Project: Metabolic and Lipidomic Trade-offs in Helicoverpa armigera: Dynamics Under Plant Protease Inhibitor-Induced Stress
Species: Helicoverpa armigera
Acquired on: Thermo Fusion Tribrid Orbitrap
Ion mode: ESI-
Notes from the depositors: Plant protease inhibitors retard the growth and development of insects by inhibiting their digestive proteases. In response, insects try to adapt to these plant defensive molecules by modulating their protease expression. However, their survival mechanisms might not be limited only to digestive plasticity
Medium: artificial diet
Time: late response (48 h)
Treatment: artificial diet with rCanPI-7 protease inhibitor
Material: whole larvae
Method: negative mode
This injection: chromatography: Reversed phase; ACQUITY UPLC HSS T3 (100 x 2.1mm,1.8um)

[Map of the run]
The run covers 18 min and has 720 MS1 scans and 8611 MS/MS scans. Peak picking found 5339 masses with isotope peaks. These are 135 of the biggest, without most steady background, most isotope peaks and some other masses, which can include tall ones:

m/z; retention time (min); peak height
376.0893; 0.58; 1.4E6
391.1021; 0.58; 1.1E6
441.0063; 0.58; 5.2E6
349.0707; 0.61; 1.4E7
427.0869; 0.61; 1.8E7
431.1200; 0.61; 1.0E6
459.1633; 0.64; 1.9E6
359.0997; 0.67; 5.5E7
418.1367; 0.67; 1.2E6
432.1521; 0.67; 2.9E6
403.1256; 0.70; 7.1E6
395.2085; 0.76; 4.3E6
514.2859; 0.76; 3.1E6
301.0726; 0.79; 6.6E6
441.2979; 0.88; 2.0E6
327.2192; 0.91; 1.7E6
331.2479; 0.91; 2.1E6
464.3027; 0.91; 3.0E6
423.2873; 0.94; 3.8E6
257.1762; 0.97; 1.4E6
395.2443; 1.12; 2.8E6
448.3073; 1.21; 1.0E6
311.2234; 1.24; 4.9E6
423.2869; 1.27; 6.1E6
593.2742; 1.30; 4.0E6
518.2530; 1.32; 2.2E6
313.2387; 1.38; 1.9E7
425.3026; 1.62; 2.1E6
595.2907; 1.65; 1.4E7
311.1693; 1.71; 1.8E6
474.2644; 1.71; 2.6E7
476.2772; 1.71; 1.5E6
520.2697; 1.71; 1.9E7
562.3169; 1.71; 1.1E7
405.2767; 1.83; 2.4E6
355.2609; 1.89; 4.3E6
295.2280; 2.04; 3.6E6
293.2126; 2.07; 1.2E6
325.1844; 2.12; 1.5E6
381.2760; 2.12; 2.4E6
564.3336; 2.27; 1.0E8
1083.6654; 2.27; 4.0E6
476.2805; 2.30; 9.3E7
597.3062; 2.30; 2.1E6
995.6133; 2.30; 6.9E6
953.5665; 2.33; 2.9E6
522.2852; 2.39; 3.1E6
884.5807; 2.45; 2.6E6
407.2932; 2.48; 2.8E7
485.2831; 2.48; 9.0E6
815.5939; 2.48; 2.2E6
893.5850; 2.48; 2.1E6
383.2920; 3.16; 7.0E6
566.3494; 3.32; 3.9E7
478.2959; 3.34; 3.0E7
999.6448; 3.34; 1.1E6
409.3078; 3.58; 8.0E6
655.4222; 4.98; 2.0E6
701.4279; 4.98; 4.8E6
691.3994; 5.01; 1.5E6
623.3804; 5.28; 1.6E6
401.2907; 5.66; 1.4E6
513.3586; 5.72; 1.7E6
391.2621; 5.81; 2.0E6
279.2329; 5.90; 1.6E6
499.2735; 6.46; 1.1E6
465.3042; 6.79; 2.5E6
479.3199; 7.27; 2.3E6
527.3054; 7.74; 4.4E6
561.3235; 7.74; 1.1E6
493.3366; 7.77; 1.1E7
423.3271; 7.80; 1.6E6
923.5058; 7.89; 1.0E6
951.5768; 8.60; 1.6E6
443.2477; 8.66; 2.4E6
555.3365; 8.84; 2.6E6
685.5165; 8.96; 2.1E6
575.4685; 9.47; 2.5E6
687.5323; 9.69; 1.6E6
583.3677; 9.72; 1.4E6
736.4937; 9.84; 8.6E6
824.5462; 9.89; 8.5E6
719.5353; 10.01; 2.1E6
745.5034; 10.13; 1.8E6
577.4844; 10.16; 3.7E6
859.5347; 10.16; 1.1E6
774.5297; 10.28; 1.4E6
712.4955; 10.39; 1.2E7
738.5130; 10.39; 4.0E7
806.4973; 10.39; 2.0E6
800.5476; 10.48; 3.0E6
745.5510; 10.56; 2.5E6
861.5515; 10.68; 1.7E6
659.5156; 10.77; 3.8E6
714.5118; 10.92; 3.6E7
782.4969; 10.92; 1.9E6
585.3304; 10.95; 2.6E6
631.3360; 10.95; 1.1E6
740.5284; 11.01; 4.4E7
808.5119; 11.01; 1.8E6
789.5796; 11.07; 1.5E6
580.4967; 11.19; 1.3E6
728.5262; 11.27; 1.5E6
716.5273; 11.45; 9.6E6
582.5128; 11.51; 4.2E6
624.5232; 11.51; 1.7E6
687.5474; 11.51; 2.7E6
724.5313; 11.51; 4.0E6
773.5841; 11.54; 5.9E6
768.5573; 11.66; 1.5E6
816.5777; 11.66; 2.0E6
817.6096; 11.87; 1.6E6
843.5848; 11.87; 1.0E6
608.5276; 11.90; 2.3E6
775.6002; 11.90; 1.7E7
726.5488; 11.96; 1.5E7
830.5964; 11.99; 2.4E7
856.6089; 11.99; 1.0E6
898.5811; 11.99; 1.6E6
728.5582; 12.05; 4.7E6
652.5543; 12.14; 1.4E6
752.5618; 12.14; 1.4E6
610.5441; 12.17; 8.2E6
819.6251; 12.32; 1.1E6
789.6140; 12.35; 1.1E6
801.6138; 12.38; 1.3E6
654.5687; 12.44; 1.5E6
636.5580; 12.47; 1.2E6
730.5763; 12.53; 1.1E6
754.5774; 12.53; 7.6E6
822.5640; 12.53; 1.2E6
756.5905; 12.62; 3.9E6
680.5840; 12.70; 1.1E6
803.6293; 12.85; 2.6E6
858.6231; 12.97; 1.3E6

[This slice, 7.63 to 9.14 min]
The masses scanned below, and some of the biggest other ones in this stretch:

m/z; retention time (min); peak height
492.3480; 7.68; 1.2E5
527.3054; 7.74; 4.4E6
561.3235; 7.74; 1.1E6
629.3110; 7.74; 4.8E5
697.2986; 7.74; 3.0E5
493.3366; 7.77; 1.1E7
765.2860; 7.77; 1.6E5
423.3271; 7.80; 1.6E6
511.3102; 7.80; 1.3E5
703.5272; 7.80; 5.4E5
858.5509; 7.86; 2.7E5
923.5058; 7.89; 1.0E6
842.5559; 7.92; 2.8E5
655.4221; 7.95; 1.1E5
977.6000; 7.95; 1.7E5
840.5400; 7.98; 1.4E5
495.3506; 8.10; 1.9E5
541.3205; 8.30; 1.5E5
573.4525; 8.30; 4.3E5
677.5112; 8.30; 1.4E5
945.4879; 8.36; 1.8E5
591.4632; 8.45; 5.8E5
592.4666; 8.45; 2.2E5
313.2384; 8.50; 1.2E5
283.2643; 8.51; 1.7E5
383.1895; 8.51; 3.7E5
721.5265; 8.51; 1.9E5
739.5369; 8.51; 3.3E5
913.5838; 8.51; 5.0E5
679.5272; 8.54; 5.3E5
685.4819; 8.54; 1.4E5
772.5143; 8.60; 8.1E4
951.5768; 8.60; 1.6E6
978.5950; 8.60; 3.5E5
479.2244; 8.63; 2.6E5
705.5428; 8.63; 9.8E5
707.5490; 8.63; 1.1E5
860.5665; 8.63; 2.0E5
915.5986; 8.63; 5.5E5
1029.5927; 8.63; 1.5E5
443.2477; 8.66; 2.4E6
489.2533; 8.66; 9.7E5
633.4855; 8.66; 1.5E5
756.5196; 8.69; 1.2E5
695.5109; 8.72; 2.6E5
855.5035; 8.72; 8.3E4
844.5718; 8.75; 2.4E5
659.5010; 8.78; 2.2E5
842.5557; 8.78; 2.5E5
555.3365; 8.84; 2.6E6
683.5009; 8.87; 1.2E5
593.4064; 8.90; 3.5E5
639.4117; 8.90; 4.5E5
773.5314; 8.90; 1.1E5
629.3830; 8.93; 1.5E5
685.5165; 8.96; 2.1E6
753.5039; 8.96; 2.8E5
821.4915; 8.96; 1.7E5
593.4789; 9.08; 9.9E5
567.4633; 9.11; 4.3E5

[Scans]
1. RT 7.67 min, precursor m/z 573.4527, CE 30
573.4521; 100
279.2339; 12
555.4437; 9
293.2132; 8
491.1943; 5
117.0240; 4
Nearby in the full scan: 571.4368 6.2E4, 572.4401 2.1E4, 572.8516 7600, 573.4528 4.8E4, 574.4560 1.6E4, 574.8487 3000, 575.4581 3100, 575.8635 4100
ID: Best ion formula, uncertain: C36H61O5-. (p = 0.90).
Peak assignments: 279.2339 C18H31O2-; 293.2132 C18H29O3-; 555.4437 C36H59O4- (loss of H2O); 573.4521 C36H61O5- (precursor)

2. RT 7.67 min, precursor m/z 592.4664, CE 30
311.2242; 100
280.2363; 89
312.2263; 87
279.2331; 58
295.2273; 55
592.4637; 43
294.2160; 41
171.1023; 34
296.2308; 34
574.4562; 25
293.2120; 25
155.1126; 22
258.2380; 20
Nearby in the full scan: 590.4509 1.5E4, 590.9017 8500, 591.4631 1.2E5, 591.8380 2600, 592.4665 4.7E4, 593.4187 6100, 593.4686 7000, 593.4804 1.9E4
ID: Ion C36H63O6-, likely [M-H]- of C36H64O6; structure open. The selected precursor is its M+1 isotope peak. (p = 0.75)

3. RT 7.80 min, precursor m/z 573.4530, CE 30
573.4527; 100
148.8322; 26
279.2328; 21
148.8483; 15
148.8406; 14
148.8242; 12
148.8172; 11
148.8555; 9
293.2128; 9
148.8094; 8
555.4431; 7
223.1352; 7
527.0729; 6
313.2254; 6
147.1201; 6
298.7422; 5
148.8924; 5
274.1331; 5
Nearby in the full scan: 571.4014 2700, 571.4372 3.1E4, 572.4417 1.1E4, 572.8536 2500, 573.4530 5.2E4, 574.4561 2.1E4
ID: Best ion formula, uncertain: C36H61O5-.

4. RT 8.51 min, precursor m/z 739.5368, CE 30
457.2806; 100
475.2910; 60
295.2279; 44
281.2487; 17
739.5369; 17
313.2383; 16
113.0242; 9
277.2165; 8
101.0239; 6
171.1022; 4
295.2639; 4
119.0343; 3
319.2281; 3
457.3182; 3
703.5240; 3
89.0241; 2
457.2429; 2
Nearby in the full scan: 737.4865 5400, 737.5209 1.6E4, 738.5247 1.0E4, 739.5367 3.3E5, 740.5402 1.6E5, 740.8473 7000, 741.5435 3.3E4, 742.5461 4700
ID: Ion C42H75O10-, likely [M-H]- of C42H76O10; structure open. (p = 0.93).
Peak assignments: 101.0239 C4H5O3-; 113.0242 C5H5O3-; 171.1022 C9H15O3-; 277.2165 C18H29O2-; 281.2487 C18H33O2-; 295.2279 C18H31O3-; 313.2383 C18H33O4-; 457.2806 C24H41O8-; 475.2910 C24H43O9-; 739.5369 C42H75O10- (precursor)

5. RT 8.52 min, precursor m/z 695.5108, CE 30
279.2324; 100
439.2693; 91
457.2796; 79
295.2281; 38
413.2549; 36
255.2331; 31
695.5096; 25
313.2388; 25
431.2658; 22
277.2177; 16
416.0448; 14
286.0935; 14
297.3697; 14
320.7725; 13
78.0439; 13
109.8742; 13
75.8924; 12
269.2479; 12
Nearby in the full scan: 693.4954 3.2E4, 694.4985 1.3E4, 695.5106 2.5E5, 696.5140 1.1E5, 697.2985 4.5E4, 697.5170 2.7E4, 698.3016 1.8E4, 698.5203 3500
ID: Best ion formula, uncertain: C40H71O9-. This ion alone may not settle the call. (p = 0.73).
Peak assignments: 255.2331 C16H31O2-; 269.2479 C17H33O2-; 277.2177 C18H29O2-; 279.2324 C18H31O2-; 295.2281 C18H31O3-; 313.2388 C18H33O4-; 413.2549 C22H37O7-; 431.2658 C22H39O8-; 439.2693 C24H39O7-; 457.2796 C24H41O8-; 695.5096 C40H71O9- (precursor)

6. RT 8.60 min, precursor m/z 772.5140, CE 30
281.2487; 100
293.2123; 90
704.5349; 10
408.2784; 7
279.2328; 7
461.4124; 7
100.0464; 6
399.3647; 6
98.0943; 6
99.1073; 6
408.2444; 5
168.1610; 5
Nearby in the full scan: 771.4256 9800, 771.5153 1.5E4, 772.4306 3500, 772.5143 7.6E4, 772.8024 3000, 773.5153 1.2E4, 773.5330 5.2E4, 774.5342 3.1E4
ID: Lipid PE 36:3;O2 (C41H76NO10P, [M-H]-); chains and positions are not fixed. (p = 0.99).
Peak assignments: 279.2328 C18H31O2-; 281.2487 C18H33O2-; 293.2123 C18H29O3-; 399.3647 C28H47O-; 408.2784 C23H38NO5-; 461.4124 C27H58O3P-

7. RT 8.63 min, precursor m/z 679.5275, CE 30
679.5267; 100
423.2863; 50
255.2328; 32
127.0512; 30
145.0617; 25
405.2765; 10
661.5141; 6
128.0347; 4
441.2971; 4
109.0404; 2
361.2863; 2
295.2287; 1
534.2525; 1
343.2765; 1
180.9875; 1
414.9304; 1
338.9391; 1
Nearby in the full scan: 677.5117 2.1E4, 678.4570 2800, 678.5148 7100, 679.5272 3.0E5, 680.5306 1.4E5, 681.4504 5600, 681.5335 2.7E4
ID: Composition C39H71N2O7-; not identified further. (p = 0.97). Class: Carboxylic acids and derivatives.
Peak assignments: 109.0404 C5H5N2O-; 127.0512 C5H7N2O2-; 128.0347 C5H6NO3-; 145.0617 C5H9N2O3-; 255.2328 C16H31O2-; 405.2765 C23H37N2O4-; 423.2863 C23H39N2O5-; 441.2971 C23H41N2O6-; 661.5141 C39H69N2O6- (loss of H2O); 679.5267 C39H71N2O7- (precursor)

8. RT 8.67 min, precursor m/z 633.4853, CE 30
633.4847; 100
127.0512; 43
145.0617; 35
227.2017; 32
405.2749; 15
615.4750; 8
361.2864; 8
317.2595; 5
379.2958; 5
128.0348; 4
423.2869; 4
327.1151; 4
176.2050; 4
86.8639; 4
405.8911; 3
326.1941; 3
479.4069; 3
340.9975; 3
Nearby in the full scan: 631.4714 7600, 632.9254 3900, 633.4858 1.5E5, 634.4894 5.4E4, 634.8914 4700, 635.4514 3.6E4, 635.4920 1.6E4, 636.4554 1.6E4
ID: Composition C37H65N2O6-; not identified further. (p = 0.96).
Peak assignments: 127.0512 C5H7N2O2-; 128.0348 C5H6NO3-; 145.0617 C5H9N2O3-; 227.2017 C14H27O2-; 317.2595 C20H33N2O-; 361.2864 C22H37N2O2-; 379.2958 C22H39N2O3-; 405.2749 C23H37N2O4-; 423.2869 C23H39N2O5-; 479.4069 C25H55N2O6-; 615.4750 C37H63N2O5- (loss of H2O); 633.4847 C37H65N2O6- (precursor)

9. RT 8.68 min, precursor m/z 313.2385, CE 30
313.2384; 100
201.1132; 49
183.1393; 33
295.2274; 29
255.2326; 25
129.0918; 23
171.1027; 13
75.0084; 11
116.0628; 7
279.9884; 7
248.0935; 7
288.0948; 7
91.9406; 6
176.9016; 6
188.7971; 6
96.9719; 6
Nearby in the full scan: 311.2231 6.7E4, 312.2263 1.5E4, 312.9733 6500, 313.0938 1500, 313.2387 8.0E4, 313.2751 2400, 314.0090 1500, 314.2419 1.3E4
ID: Composition C18H33O4-; not identified further. (p = 1.00).
Peak assignments: 75.0084 C2H3O3-; 116.0628 C9H8-•; 129.0918 C7H13O2-; 171.1027 C9H15O3-; 183.1393 C11H19O2-; 201.1132 C10H17O4-; 255.2326 C16H31O2- (loss of C2H2O2); 295.2274 C18H31O3- (loss of H2O); 313.2384 C18H33O4- (precursor)

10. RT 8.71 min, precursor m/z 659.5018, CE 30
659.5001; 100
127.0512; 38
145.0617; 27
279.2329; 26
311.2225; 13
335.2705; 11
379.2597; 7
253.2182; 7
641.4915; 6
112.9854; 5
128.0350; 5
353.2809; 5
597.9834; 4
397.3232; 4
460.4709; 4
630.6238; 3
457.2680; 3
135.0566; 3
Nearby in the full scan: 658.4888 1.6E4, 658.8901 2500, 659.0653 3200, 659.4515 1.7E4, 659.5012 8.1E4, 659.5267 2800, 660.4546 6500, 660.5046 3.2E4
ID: Ion C39H67N2O6-, likely [M-H]- of C39H68N2O6; structure open. (p = 0.85).
Ranked candidates for C39H68N2O6 [M-H]-: CCCCCC=CCC=CCCCCCCCC(=O)OC(C=CCCCCCC)CCCCCCC(=O)NC(CCC(N)=O)C(=O)O (in silico) 0.15; CCCCCC=CCC=CC(CCCCCCC(=O)NC(CCC(N)=O)C(=O)O)OC(=O)CCCCCCCC=CCCCCCC (in silico) 0.06; other 0.79
Peak assignments: 127.0512 C5H7N2O2-; 128.0350 C5H6NO3-; 135.0566 C7H7N2O-; 145.0617 C5H9N2O3-; 253.2182 C16H29O2-; 279.2329 C18H31O2-; 311.2225 C18H31O4-; 335.2705 C20H35N2O2-; 353.2809 C20H37N2O3-; 379.2597 C21H35N2O4-; 397.3232 C26H41N2O-; 641.4915 C39H65N2O5- (loss of H2O); 659.5001 C39H67N2O6- (precursor)

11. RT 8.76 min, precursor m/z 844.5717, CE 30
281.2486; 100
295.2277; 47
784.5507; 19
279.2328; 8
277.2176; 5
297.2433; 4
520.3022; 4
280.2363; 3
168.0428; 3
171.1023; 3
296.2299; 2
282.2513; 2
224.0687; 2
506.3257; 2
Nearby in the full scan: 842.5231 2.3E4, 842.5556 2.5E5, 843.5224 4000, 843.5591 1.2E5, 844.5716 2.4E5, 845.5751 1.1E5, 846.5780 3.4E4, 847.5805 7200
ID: Lipid PC 36:3;O (C44H82NO9P, [M+HCOO]-); chains and positions are not fixed. (p = 0.94).
Peak assignments: 277.2176 C18H29O2-; 279.2328 C18H31O2-; 281.2486 C18H33O2-; 295.2277 C18H31O3-; 297.2433 C18H33O3-; 784.5507 C43H79NO9P- (loss of C2H4O2)

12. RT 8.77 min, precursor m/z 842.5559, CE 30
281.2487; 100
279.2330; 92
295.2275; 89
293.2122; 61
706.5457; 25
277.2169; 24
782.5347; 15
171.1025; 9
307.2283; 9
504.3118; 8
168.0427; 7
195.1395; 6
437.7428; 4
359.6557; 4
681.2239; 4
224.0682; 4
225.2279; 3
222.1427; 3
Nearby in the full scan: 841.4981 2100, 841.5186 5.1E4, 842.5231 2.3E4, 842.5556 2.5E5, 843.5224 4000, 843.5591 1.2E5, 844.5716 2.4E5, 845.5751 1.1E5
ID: Lipid PC 36:4;O (C44H80NO9P, [M+HCOO]-); chains and positions are not fixed. (p = 0.96).
Peak assignments: 168.0427 C4H11NO4P-; 171.1025 C9H15O3-; 195.1395 C12H19O2-; 277.2169 C18H29O2-; 279.2330 C18H31O2-; 281.2487 C18H33O2-; 293.2122 C18H29O3-; 295.2275 C18H31O3-; 307.2283 C19H31O3-; 504.3118 C25H47NO7P-; 782.5347 C43H77NO9P- (loss of C2H4O2)

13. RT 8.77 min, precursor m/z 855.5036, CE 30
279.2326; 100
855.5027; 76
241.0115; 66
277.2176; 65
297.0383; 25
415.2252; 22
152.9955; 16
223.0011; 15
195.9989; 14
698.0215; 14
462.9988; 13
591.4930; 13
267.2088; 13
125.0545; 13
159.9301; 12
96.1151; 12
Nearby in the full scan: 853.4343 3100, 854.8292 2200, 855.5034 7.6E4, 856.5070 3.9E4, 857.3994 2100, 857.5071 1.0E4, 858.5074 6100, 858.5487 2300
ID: [M-H]- of PI 18:2_18:3, C45H77O13P (rule-based lipid annotation).
Peak assignments: 152.9955 C3H6O5P-; 223.0011 C6H8O7P-; 241.0115 C6H10O8P-; 267.2088 C13H32O3P-; 277.2176 C18H29O2-; 279.2326 C18H31O2-; 855.5027 C45H76O13P- (precursor)

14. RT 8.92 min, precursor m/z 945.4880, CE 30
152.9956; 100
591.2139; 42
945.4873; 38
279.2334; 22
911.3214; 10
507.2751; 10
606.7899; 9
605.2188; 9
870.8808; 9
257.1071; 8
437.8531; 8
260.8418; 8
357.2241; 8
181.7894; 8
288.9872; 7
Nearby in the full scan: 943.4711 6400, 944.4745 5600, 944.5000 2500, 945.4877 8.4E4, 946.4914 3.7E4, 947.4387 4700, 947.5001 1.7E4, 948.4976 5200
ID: Composition C45H80NaO15P2-; not identified further. This ion alone may not settle the call. (p = 0.98).
Peak assignments: 279.2334 C18H31O2-; 945.4873 C45H80NaO15P2- (precursor)

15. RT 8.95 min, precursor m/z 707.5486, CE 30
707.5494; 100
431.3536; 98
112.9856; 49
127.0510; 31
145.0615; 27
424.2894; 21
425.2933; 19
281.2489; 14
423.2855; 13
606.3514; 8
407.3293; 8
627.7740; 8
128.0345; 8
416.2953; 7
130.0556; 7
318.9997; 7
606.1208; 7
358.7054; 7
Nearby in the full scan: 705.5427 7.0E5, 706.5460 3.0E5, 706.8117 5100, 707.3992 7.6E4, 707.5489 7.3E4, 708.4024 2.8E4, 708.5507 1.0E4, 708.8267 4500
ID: Best ion formula, uncertain: C41H73N2O7-. The selected precursor is its M+2 isotope peak. (p = 0.69) The spectrum may be mixed.

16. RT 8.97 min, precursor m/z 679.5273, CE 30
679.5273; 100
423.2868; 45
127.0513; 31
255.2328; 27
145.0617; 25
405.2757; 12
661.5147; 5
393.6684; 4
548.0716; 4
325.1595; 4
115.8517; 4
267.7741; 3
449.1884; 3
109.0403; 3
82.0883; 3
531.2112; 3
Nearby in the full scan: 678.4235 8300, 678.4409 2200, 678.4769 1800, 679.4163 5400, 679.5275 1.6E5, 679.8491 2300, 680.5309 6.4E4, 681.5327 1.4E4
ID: Composition C39H71N2O7-; not identified further. (p = 0.97).
Peak assignments: 109.0403 C5H5N2O-; 127.0513 C5H7N2O2-; 145.0617 C5H9N2O3-; 255.2328 C16H31O2-; 325.1595 C24H21O-; 405.2757 C23H37N2O4-; 423.2868 C23H39N2O5-; 661.5147 C39H69N2O6- (loss of H2O); 679.5273 C39H71N2O7- (precursor)

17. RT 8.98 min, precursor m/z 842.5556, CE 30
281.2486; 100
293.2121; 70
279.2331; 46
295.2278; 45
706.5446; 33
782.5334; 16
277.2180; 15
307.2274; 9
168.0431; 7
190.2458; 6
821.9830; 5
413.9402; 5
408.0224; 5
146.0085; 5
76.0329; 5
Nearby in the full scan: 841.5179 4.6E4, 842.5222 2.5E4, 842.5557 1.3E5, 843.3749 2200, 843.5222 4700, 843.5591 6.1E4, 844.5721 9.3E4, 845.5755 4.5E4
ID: Lipid PC 36:4;O (C44H80NO9P, [M+HCOO]-); chains and positions are not fixed. (p = 0.96).
Peak assignments: 146.0085 C4H4NO5-; 168.0431 C4H11NO4P-; 277.2180 C18H29O2-; 279.2331 C18H31O2-; 281.2486 C18H33O2-; 293.2121 C18H29O3-; 295.2278 C18H31O3-; 307.2274 C19H31O3-; 782.5334 C43H77NO9P- (loss of C2H4O2)

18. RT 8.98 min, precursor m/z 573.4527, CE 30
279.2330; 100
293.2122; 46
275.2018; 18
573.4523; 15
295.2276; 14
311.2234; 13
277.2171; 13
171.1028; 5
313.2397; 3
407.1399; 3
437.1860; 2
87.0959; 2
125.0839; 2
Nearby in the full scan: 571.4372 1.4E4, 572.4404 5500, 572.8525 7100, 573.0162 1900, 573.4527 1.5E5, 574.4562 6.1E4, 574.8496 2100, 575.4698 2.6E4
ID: Composition C36H61O5-; not identified further. (p = 1.00).
Peak assignments: 171.1028 C9H15O3-; 275.2018 C18H27O2-; 277.2171 C18H29O2-; 279.2330 C18H31O2-; 293.2122 C18H29O3-; 295.2276 C18H31O3-; 311.2234 C18H31O4-; 573.4523 C36H61O5- (precursor)

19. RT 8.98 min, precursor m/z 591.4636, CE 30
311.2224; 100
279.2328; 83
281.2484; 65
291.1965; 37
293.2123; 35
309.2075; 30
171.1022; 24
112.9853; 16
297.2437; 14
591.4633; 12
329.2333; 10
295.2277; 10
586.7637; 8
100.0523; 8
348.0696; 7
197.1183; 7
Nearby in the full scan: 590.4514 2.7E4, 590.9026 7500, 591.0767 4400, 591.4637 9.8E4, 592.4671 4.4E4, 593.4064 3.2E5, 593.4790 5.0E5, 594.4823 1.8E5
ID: Ion C36H63O6-, likely [M-H]- of C36H64O6; structure open. (p = 0.98).
Ranked candidates for C36H64O6 [M-H]-: CCCCCCCCC=CCCCCCCC(OC(=O)CCCCCCCC=CCCCCCCCC(=O)O)C(=O)O 0.11; 12-(12-hydroxy-2-oxooctadec-9-enoyl)oxyoctadec-9-enoic acid, CCCCCCC(O)CC=CCCCCCCC(=O)C(=O)OC(CC=CCCCCCCCC(=O)O)CCCCCC 0.09; CCCCCC=CCC=CCCCCCCCC(=O)OC(C=CC(CCCCCCCC(=O)O)OO)CCCCCC (in silico) 0.03; other 0.77
Peak assignments: 171.1022 C9H15O3-; 197.1183 C11H17O3-; 279.2328 C18H31O2-; 281.2484 C18H33O2-; 291.1965 C18H27O3-; 293.2123 C18H29O3-; 295.2277 C18H31O3-; 297.2437 C18H33O3-; 309.2075 C18H29O4-; 311.2224 C18H31O4-; 329.2333 C18H33O5-; 591.4633 C36H63O6- (precursor)

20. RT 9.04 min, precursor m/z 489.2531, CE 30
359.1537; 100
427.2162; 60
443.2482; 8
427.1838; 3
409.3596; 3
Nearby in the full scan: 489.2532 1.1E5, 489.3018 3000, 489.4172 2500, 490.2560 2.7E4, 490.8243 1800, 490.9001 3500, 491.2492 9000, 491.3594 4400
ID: Candidate ion formulas, none certain: C25H37N4O4S- 0.18.

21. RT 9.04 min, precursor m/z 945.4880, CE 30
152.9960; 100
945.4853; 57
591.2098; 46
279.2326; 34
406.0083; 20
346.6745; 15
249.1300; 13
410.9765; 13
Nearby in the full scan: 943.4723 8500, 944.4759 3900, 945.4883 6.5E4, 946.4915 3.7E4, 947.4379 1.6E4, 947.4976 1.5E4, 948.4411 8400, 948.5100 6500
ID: [M+Na-2H]- of C45H82O15P2: DLCL 36:4, CCCCCC=CC=CCCCCCCCCC(=O)OCC(O)COP(=O)(O)OCC(O)COP(=O)(O)OCC(O)COC(=O)CCCCCCCCC=CC=CCCCCC, or an isomer much like it. (p = 0.92). Class: Glycerophospholipids. This ion alone may not settle the call.
Peak assignments: 249.1300 C18H17O-; 279.2326 C18H31O2-; 945.4853 C45H80NaO15P2- (precursor)

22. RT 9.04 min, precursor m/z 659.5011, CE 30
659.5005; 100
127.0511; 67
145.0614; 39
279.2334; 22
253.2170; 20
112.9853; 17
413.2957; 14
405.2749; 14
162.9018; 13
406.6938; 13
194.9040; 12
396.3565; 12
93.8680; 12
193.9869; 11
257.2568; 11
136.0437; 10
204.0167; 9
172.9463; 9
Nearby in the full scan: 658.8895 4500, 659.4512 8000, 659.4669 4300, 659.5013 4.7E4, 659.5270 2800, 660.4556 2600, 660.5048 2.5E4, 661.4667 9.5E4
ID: Best ion formula, uncertain: C39H67N2O6-. This scan alone may not settle the call. (p = 0.87).
Peak assignments: 127.0511 C5H7N2O2-; 145.0614 C5H9N2O3-; 253.2170 C16H29O2-; 279.2334 C18H31O2-; 405.2749 C23H37N2O4-; 413.2957 C26H39NO3-•; 659.5005 C39H67N2O6- (precursor)

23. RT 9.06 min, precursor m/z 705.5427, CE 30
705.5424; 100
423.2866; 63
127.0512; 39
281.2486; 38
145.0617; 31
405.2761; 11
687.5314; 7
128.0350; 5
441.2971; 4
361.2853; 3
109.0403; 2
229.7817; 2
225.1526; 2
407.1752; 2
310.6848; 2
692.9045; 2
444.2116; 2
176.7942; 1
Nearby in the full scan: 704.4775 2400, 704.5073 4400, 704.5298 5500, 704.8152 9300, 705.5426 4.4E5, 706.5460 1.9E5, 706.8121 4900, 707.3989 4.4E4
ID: Best ion formula, uncertain: C41H73N2O7-. (p = 0.84). Class: Carboxylic acids and derivatives.
Peak assignments: 127.0512 C5H7N2O2-; 128.0350 C5H6NO3-; 145.0617 C5H9N2O3-; 281.2486 C18H33O2-; 361.2853 C22H37N2O2-; 405.2761 C23H37N2O4-; 423.2866 C23H39N2O5-; 441.2971 C23H41N2O6-; 687.5314 C41H71N2O6- (loss of H2O); 705.5424 C41H73N2O7- (precursor)

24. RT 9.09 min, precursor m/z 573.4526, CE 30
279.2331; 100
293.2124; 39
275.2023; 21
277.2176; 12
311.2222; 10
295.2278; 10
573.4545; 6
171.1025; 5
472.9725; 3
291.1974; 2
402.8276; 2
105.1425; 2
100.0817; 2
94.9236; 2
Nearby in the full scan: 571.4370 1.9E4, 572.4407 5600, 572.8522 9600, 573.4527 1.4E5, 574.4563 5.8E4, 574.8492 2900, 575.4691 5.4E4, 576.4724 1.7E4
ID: Level 3: related to *OC(C=CCCCCCC)CCCCCCC(=O)O with * = one 18:2 acyl chain, with +C2H2O (+42.0106 Da). (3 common, 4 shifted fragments) Ion C36H61O5-, neutral C36H62O5. The scaffold is a hypothesis.
Peak assignments: 275.2023 C18H27O2-; 277.2176 C18H29O2-; 279.2331 C18H31O2-; 291.1974 C18H27O3-; 293.2124 C18H29O3-; 295.2278 C18H31O3-; 311.2222 C18H31O4-; 573.4545 C36H61O5- (precursor)

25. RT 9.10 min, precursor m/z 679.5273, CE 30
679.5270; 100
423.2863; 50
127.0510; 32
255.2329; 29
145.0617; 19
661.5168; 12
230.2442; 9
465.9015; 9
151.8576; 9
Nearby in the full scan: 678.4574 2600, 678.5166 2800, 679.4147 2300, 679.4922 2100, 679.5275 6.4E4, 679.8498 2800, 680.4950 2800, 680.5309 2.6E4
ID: Composition C39H71N2O7-; not identified further. (p = 0.97).
Peak assignments: 127.0510 C5H7N2O2-; 145.0617 C5H9N2O3-; 255.2329 C16H31O2-; 423.2863 C23H39N2O5-; 661.5168 C39H69N2O6- (loss of H2O); 679.5270 C39H71N2O7- (precursor)

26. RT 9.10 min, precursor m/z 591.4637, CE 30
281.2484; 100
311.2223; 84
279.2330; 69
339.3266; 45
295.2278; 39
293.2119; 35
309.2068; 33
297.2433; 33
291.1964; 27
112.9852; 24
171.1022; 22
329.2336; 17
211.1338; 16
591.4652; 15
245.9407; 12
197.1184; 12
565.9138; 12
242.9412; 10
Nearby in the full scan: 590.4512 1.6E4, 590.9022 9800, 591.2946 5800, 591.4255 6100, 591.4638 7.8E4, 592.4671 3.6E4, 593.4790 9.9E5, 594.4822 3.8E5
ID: Ion C36H63O6-, likely [M-H]- of C36H64O6; structure open. (p = 0.96).
Ranked candidates for C36H64O6 [M-H]-: CCCCCCCCC=CCCCCCCC(OC(=O)CCCCCCCC=CCCCCCCCC(=O)O)C(=O)O 0.11; 12-(12-hydroxy-2-oxooctadec-9-enoyl)oxyoctadec-9-enoic acid, CCCCCCC(O)CC=CCCCCCCC(=O)C(=O)OC(CC=CCCCCCCCC(=O)O)CCCCCC 0.09; CCCCCC=CCC=CCCCCCCCC(=O)OC(C=CC(CCCCCCCC(=O)O)OO)CCCCCC (in silico) 0.03; other 0.77
Peak assignments: 171.1022 C9H15O3-; 197.1184 C11H17O3-; 211.1338 C12H19O3-; 279.2330 C18H31O2-; 281.2484 C18H33O2-; 291.1964 C18H27O3-; 293.2119 C18H29O3-; 295.2278 C18H31O3-; 297.2433 C18H33O3-; 309.2068 C18H29O4-; 311.2223 C18H31O4-; 329.2336 C18H33O5-; 339.3266 C22H43O2-; 591.4652 C36H63O6- (precursor)

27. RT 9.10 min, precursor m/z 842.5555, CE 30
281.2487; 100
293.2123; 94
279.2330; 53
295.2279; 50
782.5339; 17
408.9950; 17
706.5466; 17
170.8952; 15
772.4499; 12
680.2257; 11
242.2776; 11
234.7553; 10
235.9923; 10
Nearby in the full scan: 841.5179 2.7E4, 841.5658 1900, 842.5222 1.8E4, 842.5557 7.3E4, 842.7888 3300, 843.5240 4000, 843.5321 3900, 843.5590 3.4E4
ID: Lipid PC 36:4;O (C44H80NO9P, [M+HCOO]-); chains and positions are not fixed. (p = 0.93).
Peak assignments: 279.2330 C18H31O2-; 281.2487 C18H33O2-; 293.2123 C18H29O3-; 295.2279 C18H31O3-; 782.5339 C43H77NO9P- (loss of C2H4O2)

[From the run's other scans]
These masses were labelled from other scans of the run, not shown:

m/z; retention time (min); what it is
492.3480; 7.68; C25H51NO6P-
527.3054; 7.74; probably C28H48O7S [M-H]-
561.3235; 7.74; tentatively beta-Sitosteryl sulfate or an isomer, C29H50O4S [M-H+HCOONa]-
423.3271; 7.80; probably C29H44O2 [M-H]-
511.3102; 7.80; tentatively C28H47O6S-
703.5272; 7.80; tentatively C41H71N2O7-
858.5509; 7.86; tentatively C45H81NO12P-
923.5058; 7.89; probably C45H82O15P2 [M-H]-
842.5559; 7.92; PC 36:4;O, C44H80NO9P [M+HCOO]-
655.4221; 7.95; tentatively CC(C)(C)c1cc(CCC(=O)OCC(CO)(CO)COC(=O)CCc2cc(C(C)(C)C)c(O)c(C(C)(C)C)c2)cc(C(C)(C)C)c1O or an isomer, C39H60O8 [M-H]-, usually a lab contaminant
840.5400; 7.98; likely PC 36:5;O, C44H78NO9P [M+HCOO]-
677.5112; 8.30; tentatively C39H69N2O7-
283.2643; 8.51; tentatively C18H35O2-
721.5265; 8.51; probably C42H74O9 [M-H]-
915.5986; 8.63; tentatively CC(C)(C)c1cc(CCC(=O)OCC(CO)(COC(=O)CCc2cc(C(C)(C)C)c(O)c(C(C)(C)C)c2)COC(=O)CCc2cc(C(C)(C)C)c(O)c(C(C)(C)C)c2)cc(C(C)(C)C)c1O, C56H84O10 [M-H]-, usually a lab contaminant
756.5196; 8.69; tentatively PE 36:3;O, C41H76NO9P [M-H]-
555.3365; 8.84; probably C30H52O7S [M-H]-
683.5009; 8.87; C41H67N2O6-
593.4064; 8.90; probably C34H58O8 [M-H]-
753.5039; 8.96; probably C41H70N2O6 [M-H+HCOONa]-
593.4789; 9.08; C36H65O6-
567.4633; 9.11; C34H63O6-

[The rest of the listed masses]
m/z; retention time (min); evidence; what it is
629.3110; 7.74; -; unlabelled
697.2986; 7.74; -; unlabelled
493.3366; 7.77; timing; probably [M-H]- of the molecule that gives 561.3235 (tentatively beta-Sitosteryl sulfate or an isomer)
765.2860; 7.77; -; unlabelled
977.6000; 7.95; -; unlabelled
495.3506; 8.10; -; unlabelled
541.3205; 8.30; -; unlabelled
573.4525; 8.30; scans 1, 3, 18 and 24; tentatively C36H61O5-
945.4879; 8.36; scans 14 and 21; likely DLCL 36:4 or an isomer, C45H82O15P2 [M+Na-2H]-
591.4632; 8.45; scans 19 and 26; probably C36H64O6 [M-H]-
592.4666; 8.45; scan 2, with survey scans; probably an isotope peak of 591.4632
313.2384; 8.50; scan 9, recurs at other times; C18H33O4- (perhaps background, or a peak's tail)
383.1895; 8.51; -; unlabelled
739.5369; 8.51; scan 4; probably C42H76O10 [M-H]-
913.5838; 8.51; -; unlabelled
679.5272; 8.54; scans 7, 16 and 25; C39H71N2O7-
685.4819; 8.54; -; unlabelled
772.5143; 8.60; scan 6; PE 36:3;O2, C41H76NO10P [M-H]-
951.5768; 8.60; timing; probably [M+Cl]- of the molecule that gives 915.5986 (C56H84O10), usually a lab contaminant
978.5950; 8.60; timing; probably [M+NO3]- of the molecule that gives 915.5986 (C56H84O10), usually a lab contaminant
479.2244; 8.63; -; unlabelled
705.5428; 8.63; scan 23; tentatively C41H73N2O7-
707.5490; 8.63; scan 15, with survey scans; probably an isotope peak of 705.5428
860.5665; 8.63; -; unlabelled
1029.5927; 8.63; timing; probably [M+CF3COO]- of the molecule that gives 915.5986 (C56H84O10), usually a lab contaminant
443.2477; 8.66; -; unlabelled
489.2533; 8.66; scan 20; unlabelled
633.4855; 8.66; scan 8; C37H65N2O6-
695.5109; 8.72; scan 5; tentatively C40H71O9-
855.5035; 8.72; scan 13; PI 18:2_18:3, C45H77O13P [M-H]-
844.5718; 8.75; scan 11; PC 36:3;O, C44H82NO9P [M+HCOO]-
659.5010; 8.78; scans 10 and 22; probably C39H68N2O6 [M-H]-
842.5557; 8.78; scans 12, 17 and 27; PC 36:4;O, C44H80NO9P [M+HCOO]-
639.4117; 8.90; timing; probably [M+HCOO]- of the molecule that gives 593.4064 (C34H58O8)
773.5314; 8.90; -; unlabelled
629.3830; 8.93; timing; probably [M+Cl]- of the molecule that gives 593.4064 (C34H58O8)
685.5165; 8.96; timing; probably [M-H]- of the molecule that gives 753.5039 (C41H70N2O6)
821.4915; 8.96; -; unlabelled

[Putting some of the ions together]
- At 7.74 min, 2 masses probably come from one molecule, tentatively beta-Sitosteryl sulfate or an isomer (C29H50O4S): 561.3235 [M-H+HCOONa]- and 493.3366 [M-H]-.
- At 8.63 min, 4 masses probably come from one molecule, tentatively CC(C)(C)c1cc(CCC(=O)OCC(CO)(COC(=O)CCc2cc(C(C)(C)C)c(O)c(C(C)(C)C)c2)COC(=O)CCc2cc(C(C)(C)C)c(O)c(C(C)(C)C)c2)cc(C(C)(C)C)c1O (C56H84O10), usually a lab contaminant: 915.5986 [M-H]-, 951.5768 [M+Cl]-, 978.5950 [M+NO3]- and 1029.5927 [M+CF3COO]-.
- At 8.90 min, 3 masses probably come from one molecule, C34H58O8: 593.4064 [M-H]-, 639.4117 [M+HCOO]- and 629.3830 [M+Cl]-.
- At 8.96 min, 2 masses probably come from one molecule, C41H70N2O6: 753.5039 [M-H+HCOONa]- and 685.5165 [M-H]-.